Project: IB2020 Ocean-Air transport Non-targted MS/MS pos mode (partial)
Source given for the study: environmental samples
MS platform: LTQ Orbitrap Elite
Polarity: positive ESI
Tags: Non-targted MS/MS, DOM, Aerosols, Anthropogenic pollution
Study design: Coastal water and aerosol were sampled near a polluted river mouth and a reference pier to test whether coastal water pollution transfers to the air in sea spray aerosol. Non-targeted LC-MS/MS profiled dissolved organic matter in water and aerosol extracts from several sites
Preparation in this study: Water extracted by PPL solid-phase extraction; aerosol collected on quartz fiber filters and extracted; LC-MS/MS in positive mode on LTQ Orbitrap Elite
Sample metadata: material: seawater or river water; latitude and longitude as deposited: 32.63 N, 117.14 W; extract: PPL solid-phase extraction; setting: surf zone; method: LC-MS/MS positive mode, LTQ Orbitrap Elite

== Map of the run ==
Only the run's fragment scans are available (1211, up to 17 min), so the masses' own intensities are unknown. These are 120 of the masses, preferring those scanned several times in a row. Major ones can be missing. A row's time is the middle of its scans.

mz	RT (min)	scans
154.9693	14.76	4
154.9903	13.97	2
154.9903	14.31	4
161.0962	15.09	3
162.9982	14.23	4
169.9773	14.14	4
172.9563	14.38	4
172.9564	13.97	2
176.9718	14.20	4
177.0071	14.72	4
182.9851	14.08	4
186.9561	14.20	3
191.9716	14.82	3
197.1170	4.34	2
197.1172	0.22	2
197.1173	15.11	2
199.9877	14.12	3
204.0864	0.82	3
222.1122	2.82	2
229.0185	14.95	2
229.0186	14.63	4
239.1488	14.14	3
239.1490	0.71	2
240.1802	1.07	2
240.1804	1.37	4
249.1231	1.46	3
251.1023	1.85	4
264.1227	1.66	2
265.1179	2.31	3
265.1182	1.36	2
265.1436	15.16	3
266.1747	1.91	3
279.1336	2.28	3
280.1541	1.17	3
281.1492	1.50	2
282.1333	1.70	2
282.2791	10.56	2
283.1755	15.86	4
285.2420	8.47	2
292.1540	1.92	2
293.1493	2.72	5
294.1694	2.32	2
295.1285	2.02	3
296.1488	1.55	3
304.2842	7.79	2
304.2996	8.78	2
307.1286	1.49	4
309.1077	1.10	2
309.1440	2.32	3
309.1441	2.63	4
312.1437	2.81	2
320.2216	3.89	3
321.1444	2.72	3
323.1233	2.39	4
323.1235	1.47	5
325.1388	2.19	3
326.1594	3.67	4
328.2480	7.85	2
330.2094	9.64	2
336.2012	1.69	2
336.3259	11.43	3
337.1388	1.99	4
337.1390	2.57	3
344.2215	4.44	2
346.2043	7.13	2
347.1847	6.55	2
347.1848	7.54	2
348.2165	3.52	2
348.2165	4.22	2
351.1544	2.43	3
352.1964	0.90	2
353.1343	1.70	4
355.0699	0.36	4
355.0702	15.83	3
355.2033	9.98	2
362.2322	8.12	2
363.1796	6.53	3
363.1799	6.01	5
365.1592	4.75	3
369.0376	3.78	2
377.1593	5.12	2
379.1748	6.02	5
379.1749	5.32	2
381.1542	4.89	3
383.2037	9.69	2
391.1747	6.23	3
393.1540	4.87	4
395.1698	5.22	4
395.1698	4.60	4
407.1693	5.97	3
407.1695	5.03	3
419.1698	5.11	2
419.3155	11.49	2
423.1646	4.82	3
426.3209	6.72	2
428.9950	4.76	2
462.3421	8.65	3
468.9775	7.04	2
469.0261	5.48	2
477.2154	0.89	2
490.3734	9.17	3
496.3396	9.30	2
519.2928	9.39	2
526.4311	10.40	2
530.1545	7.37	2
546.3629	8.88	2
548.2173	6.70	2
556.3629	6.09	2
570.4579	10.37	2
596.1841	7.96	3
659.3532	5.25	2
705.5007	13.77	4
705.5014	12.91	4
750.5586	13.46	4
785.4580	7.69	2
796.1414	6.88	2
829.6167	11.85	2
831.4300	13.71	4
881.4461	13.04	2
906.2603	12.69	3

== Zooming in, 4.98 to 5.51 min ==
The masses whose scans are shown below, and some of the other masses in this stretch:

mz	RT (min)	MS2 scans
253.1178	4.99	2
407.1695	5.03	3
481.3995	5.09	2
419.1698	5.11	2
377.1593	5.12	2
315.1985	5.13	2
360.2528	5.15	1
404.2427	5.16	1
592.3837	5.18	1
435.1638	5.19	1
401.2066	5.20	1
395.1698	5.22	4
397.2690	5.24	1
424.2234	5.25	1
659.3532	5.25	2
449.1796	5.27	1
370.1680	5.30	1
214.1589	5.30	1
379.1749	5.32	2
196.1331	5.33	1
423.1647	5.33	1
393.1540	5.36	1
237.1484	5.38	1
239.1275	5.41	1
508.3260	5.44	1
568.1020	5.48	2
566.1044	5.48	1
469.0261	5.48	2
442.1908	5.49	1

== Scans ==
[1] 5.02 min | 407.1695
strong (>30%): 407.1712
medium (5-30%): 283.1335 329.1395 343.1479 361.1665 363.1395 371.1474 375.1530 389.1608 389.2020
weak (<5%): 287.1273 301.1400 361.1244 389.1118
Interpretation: Losses from the precursor: 2 H2O to 371.1474.

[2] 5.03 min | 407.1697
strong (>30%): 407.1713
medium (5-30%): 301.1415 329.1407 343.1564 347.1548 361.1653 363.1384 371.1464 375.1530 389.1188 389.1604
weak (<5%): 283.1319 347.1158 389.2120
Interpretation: Losses from the precursor: 2 H2O to 371.1464.

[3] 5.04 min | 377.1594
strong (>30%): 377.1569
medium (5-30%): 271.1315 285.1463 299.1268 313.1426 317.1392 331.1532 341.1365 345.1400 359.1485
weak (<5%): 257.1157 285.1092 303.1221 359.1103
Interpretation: Losses from the precursor: H2O to 359.1485, 2 H2O to 341.1365, CH2O2 to 331.1532, CH2O2 + H2O to 313.1426. Likely formula C20H24O7 ([M+H]+, ion C20H25O7+).

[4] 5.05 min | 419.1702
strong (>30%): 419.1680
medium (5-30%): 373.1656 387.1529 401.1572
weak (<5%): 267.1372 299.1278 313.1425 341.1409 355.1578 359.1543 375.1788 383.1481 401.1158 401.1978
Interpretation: Losses from the precursor: H2O to 401.1572, 2 H2O to 383.1481, CO2 to 375.1788. The ion is C22H27O8+.

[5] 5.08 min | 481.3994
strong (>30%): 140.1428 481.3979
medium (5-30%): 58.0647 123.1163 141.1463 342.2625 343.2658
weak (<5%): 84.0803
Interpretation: Fragments: 342.2625 C19H36NO4+, 140.1428 C9H18N+, 58.0647 C3H8N+. Likely formula C28H52N2O4 ([M+H]+, ion C28H53N2O4+). Likely class: Fatty Acyls.

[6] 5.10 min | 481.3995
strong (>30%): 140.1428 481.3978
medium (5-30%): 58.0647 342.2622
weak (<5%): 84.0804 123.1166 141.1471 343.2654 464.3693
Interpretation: Likely formula C28H52N2O4 ([M+H]+, ion C28H53N2O4+). Likely class: Fatty Acyls.

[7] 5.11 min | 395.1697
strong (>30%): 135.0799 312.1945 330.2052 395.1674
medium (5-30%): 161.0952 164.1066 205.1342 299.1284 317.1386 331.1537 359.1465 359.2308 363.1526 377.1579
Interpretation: Losses from the precursor: H2O to 377.1579, 2 H2O to 359.1465. Fragments: 377.1579 C20H25O7+, 359.1465 C20H23O6+, 161.0952 C11H13O+, 135.0799 C9H11O+. Likely formula C20H26O8 ([M+H]+, ion C20H27O8+).

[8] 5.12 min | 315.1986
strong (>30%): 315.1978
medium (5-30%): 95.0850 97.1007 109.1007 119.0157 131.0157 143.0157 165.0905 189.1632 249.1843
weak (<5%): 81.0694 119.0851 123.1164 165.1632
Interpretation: Tentative formulas, best first: C17H31O3S+, score 0.70. If C17H31O3S+: assigned product ions: 189.1632 C14H21+, 143.0157 C6H7O2S+, 109.1007 C8H13+.

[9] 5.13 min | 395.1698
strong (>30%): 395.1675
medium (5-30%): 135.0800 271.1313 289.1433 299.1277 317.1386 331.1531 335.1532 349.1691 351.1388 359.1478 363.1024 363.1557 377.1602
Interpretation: Losses from the precursor: 2 H2O to 359.1478, CH2O2 + H2O to 331.1531. Assigned ions: 359.1478 C20H23O6+, 331.1531 C19H23O5+, 271.1313 C17H19O3+, 135.0800 C9H11O+. Likely formula C20H26O8 ([M+H]+, ion C20H27O8+).

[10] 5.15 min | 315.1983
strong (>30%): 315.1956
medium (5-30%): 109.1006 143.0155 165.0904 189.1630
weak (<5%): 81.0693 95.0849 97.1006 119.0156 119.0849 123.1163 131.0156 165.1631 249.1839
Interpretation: By mass alone: 165.1631 C12H21+, 123.1163 C9H15+, 109.1006 C8H13+, 97.1006 C7H13+, 95.0849 C7H11+. Tentative formulas, best first: C17H31O3S+, score 0.60.

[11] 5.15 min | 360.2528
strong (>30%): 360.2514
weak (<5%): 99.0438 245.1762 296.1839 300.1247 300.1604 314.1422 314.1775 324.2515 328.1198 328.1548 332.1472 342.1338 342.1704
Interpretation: Ion formula probably C22H34NO3+.

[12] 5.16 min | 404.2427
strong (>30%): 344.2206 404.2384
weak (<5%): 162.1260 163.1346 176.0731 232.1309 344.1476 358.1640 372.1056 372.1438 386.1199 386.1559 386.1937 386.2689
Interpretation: Losses from the precursor: C2H4O2 to 344.2206. Tentative formulas, best first: C23H34NO5+, score 0.21.

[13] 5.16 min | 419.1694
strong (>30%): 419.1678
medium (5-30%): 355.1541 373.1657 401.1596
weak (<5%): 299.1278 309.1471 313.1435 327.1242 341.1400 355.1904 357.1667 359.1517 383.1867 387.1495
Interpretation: Fragment formulas: 357.1667 C21H25O5+, 309.1471 C20H21O3+. The ion is C22H27O8+.

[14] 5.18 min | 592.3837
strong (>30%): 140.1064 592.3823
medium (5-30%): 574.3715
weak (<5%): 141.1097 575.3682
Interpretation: Losses from the precursor: H2O to 574.3715. Ion formula probably C33H54NO8+. This scan alone may not settle the call.

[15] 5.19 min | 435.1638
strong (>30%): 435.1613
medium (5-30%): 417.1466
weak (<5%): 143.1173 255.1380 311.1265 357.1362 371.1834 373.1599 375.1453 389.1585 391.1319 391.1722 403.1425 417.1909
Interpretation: Losses from the precursor: CO2 to 391.1722. By mass alone: 143.1173 C7H15N2O+.

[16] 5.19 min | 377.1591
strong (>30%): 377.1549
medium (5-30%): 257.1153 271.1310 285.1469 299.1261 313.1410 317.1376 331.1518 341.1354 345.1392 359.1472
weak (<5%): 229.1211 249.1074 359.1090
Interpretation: Losses from the precursor: H2O to 359.1472, CH2O2 to 331.1518, C2H4O2 to 317.1376, CH2O2 + H2O to 313.1410.

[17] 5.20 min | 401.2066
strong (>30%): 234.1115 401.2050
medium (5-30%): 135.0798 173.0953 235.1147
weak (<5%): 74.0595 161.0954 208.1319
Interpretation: Likely formula C22H28N2O5 ([M+H]+, ion C22H29N2O5+).
Candidates for C22H28N2O5 [M+H]+, with the chance of each: CC(Cc1ccc(OCC2CNC(=O)O2)cc1)NCC(O)COc1ccccc1 (in silico) (20%); other (80%)

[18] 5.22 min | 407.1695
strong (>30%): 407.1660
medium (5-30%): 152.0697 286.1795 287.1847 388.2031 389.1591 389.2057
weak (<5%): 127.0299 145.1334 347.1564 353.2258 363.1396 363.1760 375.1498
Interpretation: The ion is C21H27O8+. This scan alone may not settle the call.

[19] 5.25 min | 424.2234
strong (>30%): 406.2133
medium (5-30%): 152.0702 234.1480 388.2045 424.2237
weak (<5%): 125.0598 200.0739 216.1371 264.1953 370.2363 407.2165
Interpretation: Likely formula C23H34ClNO4 ([M+H]+, ion C23H35ClNO4+).

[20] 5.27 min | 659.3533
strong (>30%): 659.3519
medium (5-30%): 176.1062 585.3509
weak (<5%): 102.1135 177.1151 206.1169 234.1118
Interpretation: Losses from the precursor: C2H2O3 to 585.3509. Tentative formulas, best first: C35H51N2O10+, score 0.20.

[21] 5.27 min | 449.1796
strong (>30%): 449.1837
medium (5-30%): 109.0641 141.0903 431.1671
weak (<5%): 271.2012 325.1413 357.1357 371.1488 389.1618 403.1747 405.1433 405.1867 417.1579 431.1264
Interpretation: Losses from the precursor: H2O to 431.1671. By mass alone: 141.0903 C8H13O2+, 109.0641 C7H9O+. Tentative formulas, best first: C20H31N2NaO6P+, score 0.20.

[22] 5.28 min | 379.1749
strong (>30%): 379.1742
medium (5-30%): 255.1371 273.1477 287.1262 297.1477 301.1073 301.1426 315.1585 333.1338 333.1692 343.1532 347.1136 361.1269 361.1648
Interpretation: Losses from the precursor: 2 H2O to 343.1532, CH2O2 to 333.1692, CH2O2 + H2O to 315.1585. Peaks explained: 343.1532 C20H23O5+, 333.1692 C19H25O5+, 315.1585 C19H23O4+, 301.1426 C18H21O4+. Likely formula C20H26O7 ([M+H]+, ion C20H27O7+).

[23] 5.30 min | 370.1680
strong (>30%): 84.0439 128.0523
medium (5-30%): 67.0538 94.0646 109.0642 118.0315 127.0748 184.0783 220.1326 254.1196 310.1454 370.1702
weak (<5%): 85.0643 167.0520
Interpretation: Assigned product ions: 184.0783 C9H14NOS+, 128.0523 C6H10NS+, 127.0748 C7H11O2+, 84.0439 C4H6NO+. Likely formula C18H27NO5S ([M+H]+, ion C18H28NO5S+).

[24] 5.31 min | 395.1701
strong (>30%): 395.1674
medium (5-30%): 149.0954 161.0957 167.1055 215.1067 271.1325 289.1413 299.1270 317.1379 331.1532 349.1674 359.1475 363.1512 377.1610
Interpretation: Losses from the precursor: 2 H2O to 359.1475, CH2O2 + H2O to 331.1532, C6H12O6 to 215.1067. Likely formula C20H26O8 ([M+H]+, ion C20H27O8+).

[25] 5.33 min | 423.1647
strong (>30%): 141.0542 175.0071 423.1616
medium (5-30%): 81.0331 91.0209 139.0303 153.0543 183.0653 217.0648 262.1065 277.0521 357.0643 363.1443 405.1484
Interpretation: Ion formula probably C21H27O9+.

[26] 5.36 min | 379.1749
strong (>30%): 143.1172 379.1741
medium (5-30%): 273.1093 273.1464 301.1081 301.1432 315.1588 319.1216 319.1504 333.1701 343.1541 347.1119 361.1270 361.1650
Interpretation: Losses from the precursor: CH2O2 + H2O to 315.1588. By mass alone: 143.1172 C7H15N2O+.

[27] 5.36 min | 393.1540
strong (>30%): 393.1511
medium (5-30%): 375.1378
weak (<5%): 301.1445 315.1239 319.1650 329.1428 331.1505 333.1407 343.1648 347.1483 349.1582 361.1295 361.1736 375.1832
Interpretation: Losses from the precursor: CH2O2 to 347.1483. Ion formula probably C20H25O8+.

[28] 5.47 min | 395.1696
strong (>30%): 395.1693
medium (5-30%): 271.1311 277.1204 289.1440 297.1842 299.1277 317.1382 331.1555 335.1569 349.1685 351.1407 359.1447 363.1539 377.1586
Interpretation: Losses from the precursor: H2O to 377.1586. Likely formula C20H26O8 ([M+H]+, ion C20H27O8+).

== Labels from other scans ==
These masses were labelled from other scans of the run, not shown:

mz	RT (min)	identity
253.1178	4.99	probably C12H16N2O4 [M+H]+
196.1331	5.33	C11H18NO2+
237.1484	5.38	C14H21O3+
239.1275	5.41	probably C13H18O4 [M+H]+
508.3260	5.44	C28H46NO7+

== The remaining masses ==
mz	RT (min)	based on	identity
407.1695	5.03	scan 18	probably C21H27O8+
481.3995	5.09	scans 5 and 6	probably C28H52N2O4 [M+H]+
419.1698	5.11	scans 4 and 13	probably C22H27O8+
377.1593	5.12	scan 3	probably C20H24O7 [M+H]+
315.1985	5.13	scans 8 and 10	no label
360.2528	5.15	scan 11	tentatively C22H34NO3+
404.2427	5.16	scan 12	no label
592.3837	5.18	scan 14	tentatively C33H54NO8+
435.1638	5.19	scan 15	no label
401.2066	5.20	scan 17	probably C22H28N2O5 [M+H]+
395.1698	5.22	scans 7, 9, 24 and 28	probably C20H26O8 [M+H]+
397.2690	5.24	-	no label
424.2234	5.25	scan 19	probably C23H34ClNO4 [M+H]+
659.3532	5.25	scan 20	no label
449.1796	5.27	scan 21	no label
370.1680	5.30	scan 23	probably C18H27NO5S [M+H]+
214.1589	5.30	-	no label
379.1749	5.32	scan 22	probably C20H26O7 [M+H]+
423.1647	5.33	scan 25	tentatively C21H27O9+
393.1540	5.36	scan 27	tentatively C20H25O8+
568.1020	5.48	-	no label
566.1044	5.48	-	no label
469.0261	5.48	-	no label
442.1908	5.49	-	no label